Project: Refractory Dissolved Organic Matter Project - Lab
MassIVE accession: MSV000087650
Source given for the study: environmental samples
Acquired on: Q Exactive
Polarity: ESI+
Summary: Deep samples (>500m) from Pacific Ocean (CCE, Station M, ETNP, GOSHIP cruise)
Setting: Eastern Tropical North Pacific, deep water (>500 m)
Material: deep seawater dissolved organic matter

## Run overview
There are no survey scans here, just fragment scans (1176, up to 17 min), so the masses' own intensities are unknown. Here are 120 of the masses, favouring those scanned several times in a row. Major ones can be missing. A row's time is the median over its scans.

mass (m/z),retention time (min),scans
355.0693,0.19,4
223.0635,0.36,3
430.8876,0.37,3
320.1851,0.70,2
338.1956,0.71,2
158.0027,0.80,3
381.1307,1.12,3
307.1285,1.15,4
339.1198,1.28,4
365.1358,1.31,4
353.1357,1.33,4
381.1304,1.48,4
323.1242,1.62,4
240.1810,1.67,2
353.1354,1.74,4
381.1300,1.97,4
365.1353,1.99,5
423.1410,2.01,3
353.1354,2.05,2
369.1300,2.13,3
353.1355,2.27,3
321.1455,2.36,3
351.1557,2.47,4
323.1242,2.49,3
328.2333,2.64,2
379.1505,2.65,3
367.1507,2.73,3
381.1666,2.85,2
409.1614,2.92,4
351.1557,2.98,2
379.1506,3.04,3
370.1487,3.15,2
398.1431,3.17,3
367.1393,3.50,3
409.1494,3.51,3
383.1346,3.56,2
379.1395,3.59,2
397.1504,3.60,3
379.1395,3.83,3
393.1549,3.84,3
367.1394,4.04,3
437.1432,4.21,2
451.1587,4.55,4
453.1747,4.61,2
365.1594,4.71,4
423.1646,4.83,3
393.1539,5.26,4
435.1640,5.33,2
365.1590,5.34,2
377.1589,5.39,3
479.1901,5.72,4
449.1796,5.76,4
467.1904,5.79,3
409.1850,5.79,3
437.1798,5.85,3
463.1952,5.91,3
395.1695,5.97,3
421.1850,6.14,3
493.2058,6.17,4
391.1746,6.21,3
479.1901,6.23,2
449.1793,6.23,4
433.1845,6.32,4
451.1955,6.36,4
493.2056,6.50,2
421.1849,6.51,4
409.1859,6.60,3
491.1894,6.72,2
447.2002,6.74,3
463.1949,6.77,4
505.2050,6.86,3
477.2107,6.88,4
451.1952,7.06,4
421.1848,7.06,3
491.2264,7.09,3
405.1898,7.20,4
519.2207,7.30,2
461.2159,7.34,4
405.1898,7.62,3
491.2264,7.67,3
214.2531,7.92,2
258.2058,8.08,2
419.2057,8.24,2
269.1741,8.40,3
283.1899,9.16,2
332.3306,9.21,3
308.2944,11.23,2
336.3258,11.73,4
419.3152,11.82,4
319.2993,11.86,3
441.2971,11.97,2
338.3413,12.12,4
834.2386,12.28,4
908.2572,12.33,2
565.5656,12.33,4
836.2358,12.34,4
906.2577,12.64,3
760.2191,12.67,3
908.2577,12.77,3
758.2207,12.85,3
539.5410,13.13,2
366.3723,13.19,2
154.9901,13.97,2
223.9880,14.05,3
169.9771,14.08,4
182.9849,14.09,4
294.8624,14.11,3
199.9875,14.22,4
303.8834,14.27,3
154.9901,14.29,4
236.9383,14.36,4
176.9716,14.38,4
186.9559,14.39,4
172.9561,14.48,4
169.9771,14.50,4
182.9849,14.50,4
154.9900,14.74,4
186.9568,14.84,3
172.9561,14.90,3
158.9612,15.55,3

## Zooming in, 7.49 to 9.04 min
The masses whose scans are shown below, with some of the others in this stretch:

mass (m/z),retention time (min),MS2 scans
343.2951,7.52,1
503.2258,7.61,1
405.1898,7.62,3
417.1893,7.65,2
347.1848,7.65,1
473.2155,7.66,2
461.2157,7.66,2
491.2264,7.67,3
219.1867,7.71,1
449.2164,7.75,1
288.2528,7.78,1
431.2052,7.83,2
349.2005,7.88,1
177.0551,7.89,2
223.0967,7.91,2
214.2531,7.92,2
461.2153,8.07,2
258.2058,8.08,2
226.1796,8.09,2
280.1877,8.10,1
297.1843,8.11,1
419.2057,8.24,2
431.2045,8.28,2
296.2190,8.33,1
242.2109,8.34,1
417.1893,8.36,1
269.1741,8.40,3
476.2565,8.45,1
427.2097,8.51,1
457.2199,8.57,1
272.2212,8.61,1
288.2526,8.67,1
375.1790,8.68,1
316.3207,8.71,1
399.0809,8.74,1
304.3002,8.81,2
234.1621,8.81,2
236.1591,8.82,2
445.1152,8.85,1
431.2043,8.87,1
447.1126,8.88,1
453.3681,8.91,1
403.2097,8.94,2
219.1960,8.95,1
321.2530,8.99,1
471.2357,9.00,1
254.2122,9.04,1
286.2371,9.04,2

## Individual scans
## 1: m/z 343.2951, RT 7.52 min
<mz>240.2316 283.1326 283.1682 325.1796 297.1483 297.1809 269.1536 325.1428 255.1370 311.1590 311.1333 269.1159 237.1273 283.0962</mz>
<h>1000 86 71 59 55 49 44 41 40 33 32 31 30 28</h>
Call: The ion is C19H39N2O3+. This scan alone may not settle the call. Confidence 0.96.
Assigned peaks: m/z 240.2316 C15H30NO+

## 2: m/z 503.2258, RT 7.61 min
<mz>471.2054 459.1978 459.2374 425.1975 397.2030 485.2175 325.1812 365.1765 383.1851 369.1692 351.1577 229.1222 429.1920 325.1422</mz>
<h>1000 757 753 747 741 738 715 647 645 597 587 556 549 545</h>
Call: Tentative composition C27H35O9+. Confidence 0.79.
Assigned peaks: m/z 229.1222 C15H17O2+; m/z 325.1422 C20H21O4+; m/z 351.1577 C22H23O4+; m/z 369.1692 C22H25O5+; m/z 383.1851 C23H27O5+; m/z 459.2374 C26H35O7+ loss of CO2; m/z 485.2175 C27H33O8+ loss of H2O

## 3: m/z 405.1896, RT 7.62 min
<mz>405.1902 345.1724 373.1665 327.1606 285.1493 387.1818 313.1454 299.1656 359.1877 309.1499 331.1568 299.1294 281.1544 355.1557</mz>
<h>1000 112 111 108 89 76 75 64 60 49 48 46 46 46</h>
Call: The ion is C22H29O7+. This scan alone may not settle the call.

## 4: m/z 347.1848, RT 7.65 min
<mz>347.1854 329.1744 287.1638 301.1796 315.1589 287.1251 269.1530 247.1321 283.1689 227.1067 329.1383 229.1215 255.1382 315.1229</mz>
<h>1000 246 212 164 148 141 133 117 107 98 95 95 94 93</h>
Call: The ion is C20H27O5+. Confidence 0.99.
Assigned peaks: m/z 227.1067 C15H15O2+; m/z 229.1215 C15H17O2+; m/z 247.1321 C15H19O3+; m/z 269.1530 C18H21O2+ loss of C2H6O3; m/z 283.1689 C19H23O2+ loss of CH2O2 + H2O; m/z 287.1638 C18H23O3+ loss of C2H4O2; m/z 301.1796 C19H25O3+ loss of CH2O2; m/z 315.1589 C19H23O4+ loss of CH4O; m/z 329.1744 C20H25O4+ loss of H2O; m/z 347.1854 precursor

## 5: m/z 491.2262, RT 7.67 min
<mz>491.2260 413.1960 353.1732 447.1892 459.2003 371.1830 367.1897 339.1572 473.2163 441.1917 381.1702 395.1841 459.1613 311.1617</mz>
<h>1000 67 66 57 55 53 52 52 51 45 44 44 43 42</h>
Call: The ion is C26H35O9+. Confidence 0.91.
Assigned peaks: m/z 339.1572 C21H23O4+; m/z 353.1732 C22H25O4+; m/z 367.1897 C23H27O4+; m/z 371.1830 C22H27O5+; m/z 395.1841 C24H27O5+; m/z 413.1960 C24H29O6+ loss of C2H6O3; m/z 459.2003 C25H31O8+ loss of CH4O; m/z 473.2163 C26H33O8+ loss of H2O; m/z 491.2260 precursor

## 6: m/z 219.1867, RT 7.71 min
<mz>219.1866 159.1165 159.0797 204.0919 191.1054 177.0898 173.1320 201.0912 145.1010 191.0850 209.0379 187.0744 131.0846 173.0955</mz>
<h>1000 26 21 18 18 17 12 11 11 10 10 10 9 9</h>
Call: Fragments with one fitting formula: 173.1320 C13H17+, 159.1165 C12H15+, 145.1010 C11H13+.

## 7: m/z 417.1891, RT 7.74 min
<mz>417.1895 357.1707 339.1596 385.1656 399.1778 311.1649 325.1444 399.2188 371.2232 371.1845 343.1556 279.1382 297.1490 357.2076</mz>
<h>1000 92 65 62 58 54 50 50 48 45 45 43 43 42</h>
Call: Neutral losses: H2O to 399.1778.

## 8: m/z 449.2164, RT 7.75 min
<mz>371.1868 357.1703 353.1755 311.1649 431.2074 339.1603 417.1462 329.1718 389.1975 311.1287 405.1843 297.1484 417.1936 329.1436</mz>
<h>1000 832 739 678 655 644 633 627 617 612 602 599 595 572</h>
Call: The ion is C24H33O8+. This scan alone may not settle the call.

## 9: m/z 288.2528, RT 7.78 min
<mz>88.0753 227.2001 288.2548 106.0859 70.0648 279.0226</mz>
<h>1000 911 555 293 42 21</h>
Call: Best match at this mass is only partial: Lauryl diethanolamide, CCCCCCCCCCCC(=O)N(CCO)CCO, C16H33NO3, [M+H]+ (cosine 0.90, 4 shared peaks). Tentative formulas, best first: C16H34NO3+, score 0.89. The first would be C16H33NO3 as [M+H]+. Assuming C16H34NO3+: assigned product ions: 227.2001 C14H27O2+, 106.0859 C4H12NO2+, 88.0753 C4H10NO+, 70.0648 C4H8N+.

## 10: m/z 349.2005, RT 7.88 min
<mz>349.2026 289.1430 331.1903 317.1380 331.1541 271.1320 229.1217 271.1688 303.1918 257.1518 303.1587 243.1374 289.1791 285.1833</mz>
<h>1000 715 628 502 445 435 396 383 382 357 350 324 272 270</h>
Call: C20H29O5+; most likely C20H28O5 as [M+H]+. No structure assigned. Confidence 0.83.
Assigned peaks: m/z 229.1217 C15H17O2+; m/z 243.1374 C16H19O2+; m/z 257.1518 C17H21O2+ loss of C3H8O3; m/z 271.1320 C17H19O3+; m/z 271.1688 C18H23O2+ loss of C2H6O3; m/z 285.1833 C19H25O2+ loss of CH2O2 + H2O; m/z 289.1430 C17H21O4+ loss of C3H8O; m/z 289.1791 C18H25O3+ loss of C2H4O2; m/z 303.1587 C18H23O4+ loss of C2H6O; m/z 331.1903 C20H27O4+ loss of H2O; m/z 349.2026 precursor

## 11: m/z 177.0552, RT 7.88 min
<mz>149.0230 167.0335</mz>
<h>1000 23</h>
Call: [M+H-H2O]+ of C10H10O4; best candidate, uncertain: Monoethyl phthalate, CCOC(=O)c1ccccc1C(=O)O. Confidence 0.57.
Ranked candidates for C10H10O4 [M+H-H2O]+: 0.57 Monoethyl phthalate, CCOC(=O)c1ccccc1C(=O)O; 0.43 other
Assigned peaks: m/z 149.0230 C8H5O3+ loss of C2H4

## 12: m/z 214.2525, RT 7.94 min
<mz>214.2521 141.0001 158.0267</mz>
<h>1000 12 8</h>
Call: Tentative composition C14H32N+.

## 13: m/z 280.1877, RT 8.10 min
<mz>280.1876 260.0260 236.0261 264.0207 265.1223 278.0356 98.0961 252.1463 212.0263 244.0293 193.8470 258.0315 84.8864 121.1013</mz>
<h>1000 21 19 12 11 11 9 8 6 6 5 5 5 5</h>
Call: The ion is C14H27NNaO3+. This ion alone may not settle the call.

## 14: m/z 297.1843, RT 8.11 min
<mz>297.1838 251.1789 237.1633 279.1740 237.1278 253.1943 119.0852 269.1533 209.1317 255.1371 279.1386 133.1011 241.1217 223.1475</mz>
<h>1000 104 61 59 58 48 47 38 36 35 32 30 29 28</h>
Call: The ion is C20H25O2+. Confidence 0.99.
Assigned peaks: m/z 119.0852 C9H11+; m/z 133.1011 C10H13+; m/z 209.1317 C16H17+ loss of C4H8O2; m/z 223.1475 C17H19+ loss of C3H6O2; m/z 237.1633 C18H21+ loss of C2H4O2; m/z 241.1217 C16H17O2+ loss of C4H8; m/z 251.1789 C19H23+ loss of CH2O2; m/z 253.1943 C19H25+ loss of CO2; m/z 255.1371 C17H19O2+ loss of C3H6; m/z 269.1533 C18H21O2+ loss of C2H4; m/z 279.1740 C20H23O+ loss of H2O; m/z 297.1838 precursor

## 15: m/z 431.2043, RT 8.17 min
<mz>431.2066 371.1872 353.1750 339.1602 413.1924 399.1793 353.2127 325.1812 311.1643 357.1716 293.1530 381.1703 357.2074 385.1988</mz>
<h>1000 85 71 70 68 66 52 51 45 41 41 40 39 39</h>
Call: The ion is C24H31O7+. This scan alone may not settle the call.

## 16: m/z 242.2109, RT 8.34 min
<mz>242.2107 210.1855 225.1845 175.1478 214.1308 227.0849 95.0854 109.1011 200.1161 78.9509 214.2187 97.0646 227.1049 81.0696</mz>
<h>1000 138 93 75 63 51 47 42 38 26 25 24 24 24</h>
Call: The ion is C14H28NO2+. Confidence 0.91.
Ranked candidates for C14H27NO2 [M+H]+: 0.16 methyl (Z)-13-aminotridec-8-enoate, COC(=O)CCCCCCC=CCCCCN; 0.84 other
Assigned peaks: m/z 81.0696 C6H9+; m/z 95.0854 C7H11+; m/z 97.0646 C6H9O+; m/z 109.1011 C8H13+; m/z 175.1478 C13H19+; m/z 210.1855 C13H24NO+ loss of CH4O; m/z 225.1845 C14H25O2+ loss of NH3; m/z 242.2107 precursor

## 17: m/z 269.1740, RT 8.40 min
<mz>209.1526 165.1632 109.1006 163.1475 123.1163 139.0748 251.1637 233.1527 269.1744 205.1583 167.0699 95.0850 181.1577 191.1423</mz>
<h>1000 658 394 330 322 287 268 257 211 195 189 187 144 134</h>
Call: The ion is C15H25O4+. Confidence 0.99.
Assigned peaks: m/z 95.0850 C7H11+; m/z 109.1006 C8H13+; m/z 123.1163 C9H15+; m/z 139.0748 C8H11O2+; m/z 163.1475 C12H19+; m/z 165.1632 C12H21+; m/z 167.0699 C9H11O3+; m/z 181.1577 C12H21O+ loss of C3H4O3; m/z 191.1423 C13H19O+ loss of C2H6O3; m/z 205.1583 C14H21O+ loss of CH2O2 + H2O; m/z 209.1526 C13H21O2+ loss of C2H4O2; m/z 233.1527 C15H21O2+ loss of 2 H2O; m/z 251.1637 C15H23O3+ loss of H2O; m/z 269.1744 precursor

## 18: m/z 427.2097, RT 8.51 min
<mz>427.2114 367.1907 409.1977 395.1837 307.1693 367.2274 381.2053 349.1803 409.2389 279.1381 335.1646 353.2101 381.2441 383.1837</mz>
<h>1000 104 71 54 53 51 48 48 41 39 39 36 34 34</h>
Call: Tentative composition C25H31O6+. Confidence 0.78.
Assigned peaks: m/z 279.1381 C19H19O2+; m/z 307.1693 C21H23O2+; m/z 353.2101 C23H29O3+ loss of C2H2O3; m/z 367.1907 C23H27O4+ loss of C2H4O2; m/z 381.2053 C24H29O4+ loss of CH2O2; m/z 383.1837 C23H27O5+ loss of C2H4O; m/z 395.1837 C24H27O5+ loss of CH4O; m/z 427.2114 precursor

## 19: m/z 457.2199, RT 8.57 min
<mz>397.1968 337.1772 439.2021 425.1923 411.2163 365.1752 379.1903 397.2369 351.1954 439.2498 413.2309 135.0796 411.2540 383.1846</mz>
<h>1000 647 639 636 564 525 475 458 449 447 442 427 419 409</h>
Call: Tentative composition C26H33O7+. Confidence 0.57.
Ranked candidates for C26H32O7 [M+H]+: 0.38 Berkeleydione, C=C1C2(C)CC3C(C)=C4CC(=O)OC(C)(C)C4=CCC3(C)C1(C(=O)OC)C(=O)C(C)(O)C2=O; 0.07 Dhilirolide F, C=C1C2(C)CC3C(C)=C4CC(=O)OC(C)(C)C4=CCC3(C)C1(C(=O)OC)C(O)(C(C)=O)C2=O; 0.55 other
Assigned peaks: m/z 135.0796 C9H11O+; m/z 351.1954 C23H27O3+; m/z 379.1903 C24H27O4+ loss of C2H6O3; m/z 383.1846 C23H27O5+ loss of C3H6O2; m/z 411.2163 C25H31O5+ loss of CH2O2; m/z 413.2309 C25H33O5+ loss of CO2

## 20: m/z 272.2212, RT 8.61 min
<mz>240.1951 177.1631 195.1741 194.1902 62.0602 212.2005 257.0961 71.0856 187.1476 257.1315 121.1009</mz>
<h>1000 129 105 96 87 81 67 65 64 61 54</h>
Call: C15H30NO3+; most likely C15H29NO3 as [M+H]+. No structure assigned. Confidence 0.86.
Assigned peaks: m/z 62.0602 C2H8NO+; m/z 71.0856 C5H11+; m/z 121.1009 C9H13+; m/z 177.1631 C13H21+; m/z 187.1476 C14H19+; m/z 194.1902 C13H24N+ loss of C2H6O3; m/z 195.1741 C13H23O+ loss of C2H7NO2; m/z 212.2005 C13H26NO+ loss of C2H4O2; m/z 240.1951 C14H26NO2+ loss of CH4O

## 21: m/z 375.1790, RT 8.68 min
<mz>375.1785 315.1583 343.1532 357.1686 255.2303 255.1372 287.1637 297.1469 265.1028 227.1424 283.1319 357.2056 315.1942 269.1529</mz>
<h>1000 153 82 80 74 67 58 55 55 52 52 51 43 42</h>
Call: The ion is C21H27O6+. Confidence 0.99.
Assigned peaks: m/z 227.1424 C16H19O+; m/z 255.1372 C17H19O2+; m/z 269.1529 C18H21O2+; m/z 283.1319 C18H19O3+ loss of C3H8O3; m/z 287.1637 C18H23O3+ loss of C3H4O3; m/z 297.1469 C19H21O3+ loss of C2H6O3; m/z 315.1583 C19H23O4+ loss of C2H4O2; m/z 343.1532 C20H23O5+ loss of CH4O; m/z 357.1686 C21H25O5+ loss of H2O; m/z 375.1785 precursor

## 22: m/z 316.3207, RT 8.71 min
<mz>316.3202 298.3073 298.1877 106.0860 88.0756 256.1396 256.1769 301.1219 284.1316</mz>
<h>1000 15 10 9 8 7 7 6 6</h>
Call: Tentative composition C19H42NO2+.

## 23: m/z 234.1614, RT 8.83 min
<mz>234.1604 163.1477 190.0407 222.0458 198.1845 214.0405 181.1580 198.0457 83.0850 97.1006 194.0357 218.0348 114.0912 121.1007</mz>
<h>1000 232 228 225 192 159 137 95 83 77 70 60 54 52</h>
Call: Tentative composition C12H25ClNO+.

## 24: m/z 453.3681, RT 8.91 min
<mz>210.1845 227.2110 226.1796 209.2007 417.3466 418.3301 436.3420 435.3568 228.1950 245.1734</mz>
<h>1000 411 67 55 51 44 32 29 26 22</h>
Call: Tentative composition C26H49N2O4+. Confidence 0.85.
Assigned peaks: m/z 209.2007 C13H25N2+; m/z 210.1845 C13H24NO+; m/z 226.1796 C13H24NO2+; m/z 227.2110 C13H27N2O+; m/z 417.3466 C26H45N2O2+ loss of 2 H2O; m/z 418.3301 C26H44NO3+ loss of H2O + NH3

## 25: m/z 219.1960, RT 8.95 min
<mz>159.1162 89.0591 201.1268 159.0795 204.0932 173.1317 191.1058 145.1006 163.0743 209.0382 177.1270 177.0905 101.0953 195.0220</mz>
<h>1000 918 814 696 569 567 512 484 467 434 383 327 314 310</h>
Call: Tentative composition C12H27O3+. This scan alone may not settle the call.

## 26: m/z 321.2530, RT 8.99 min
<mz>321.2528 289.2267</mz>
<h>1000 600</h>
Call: C19H33N2O2+; most likely C19H32N2O2 as [M+H]+. No structure assigned. Confidence 0.93.
Assigned peaks: m/z 289.2267 C18H29N2O+ loss of CH4O; m/z 321.2528 precursor

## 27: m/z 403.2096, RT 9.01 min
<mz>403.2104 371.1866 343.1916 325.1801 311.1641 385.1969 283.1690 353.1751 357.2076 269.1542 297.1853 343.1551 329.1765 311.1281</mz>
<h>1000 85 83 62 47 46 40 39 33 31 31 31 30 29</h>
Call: The ion is C23H31O6+. This scan alone may not settle the call.

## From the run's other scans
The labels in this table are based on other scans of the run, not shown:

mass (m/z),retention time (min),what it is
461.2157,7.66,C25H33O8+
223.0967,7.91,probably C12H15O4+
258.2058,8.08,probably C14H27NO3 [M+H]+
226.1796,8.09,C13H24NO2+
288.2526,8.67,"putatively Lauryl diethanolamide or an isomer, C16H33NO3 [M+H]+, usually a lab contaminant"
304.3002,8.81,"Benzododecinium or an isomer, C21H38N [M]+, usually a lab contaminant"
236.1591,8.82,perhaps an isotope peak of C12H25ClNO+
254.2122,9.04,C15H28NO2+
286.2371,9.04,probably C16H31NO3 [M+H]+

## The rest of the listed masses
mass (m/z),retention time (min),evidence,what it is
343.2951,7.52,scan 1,probably C19H39N2O3+
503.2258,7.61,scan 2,tentatively C27H35O9+
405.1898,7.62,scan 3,probably C22H29O7+
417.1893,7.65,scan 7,unlabelled
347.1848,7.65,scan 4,C20H27O5+
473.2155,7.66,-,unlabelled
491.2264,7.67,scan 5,C26H35O9+
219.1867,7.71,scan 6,unlabelled
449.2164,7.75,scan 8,probably C24H33O8+
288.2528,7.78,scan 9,unlabelled
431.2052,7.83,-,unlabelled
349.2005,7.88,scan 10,probably C20H28O5 [M+H]+
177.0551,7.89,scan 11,"tentatively Monoethyl phthalate, C10H10O4 [M+H-H2O]+, usually a lab contaminant"
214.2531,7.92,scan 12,tentatively C14H32N+
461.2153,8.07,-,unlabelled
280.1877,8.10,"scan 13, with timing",probably [M+Na]+ of the molecule that gives 258.2058 (C14H27NO3)
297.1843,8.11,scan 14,C20H25O2+
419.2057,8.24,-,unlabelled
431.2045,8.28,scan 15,probably C24H31O7+
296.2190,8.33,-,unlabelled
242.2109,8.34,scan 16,C14H28NO2+
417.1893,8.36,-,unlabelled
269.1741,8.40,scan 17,C15H25O4+
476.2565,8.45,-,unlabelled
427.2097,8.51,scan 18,tentatively C25H31O6+
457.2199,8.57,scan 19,tentatively C26H33O7+
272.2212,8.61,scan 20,probably C15H29NO3 [M+H]+
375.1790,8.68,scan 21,C21H27O6+
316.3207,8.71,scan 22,tentatively C19H42NO2+
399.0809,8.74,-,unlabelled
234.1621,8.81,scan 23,tentatively C12H25ClNO+
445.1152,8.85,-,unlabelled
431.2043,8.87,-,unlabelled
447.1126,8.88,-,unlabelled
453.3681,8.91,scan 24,tentatively C26H49N2O4+
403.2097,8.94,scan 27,probably C23H31O6+
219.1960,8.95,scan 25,tentatively C12H27O3+
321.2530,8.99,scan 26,probably C19H32N2O2 [M+H]+
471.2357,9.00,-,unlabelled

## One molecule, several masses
- At 8.08 min, 2 masses probably come from one molecule, C14H27NO3: 258.2058 [M+H]+ and 280.1877 [M+Na]+.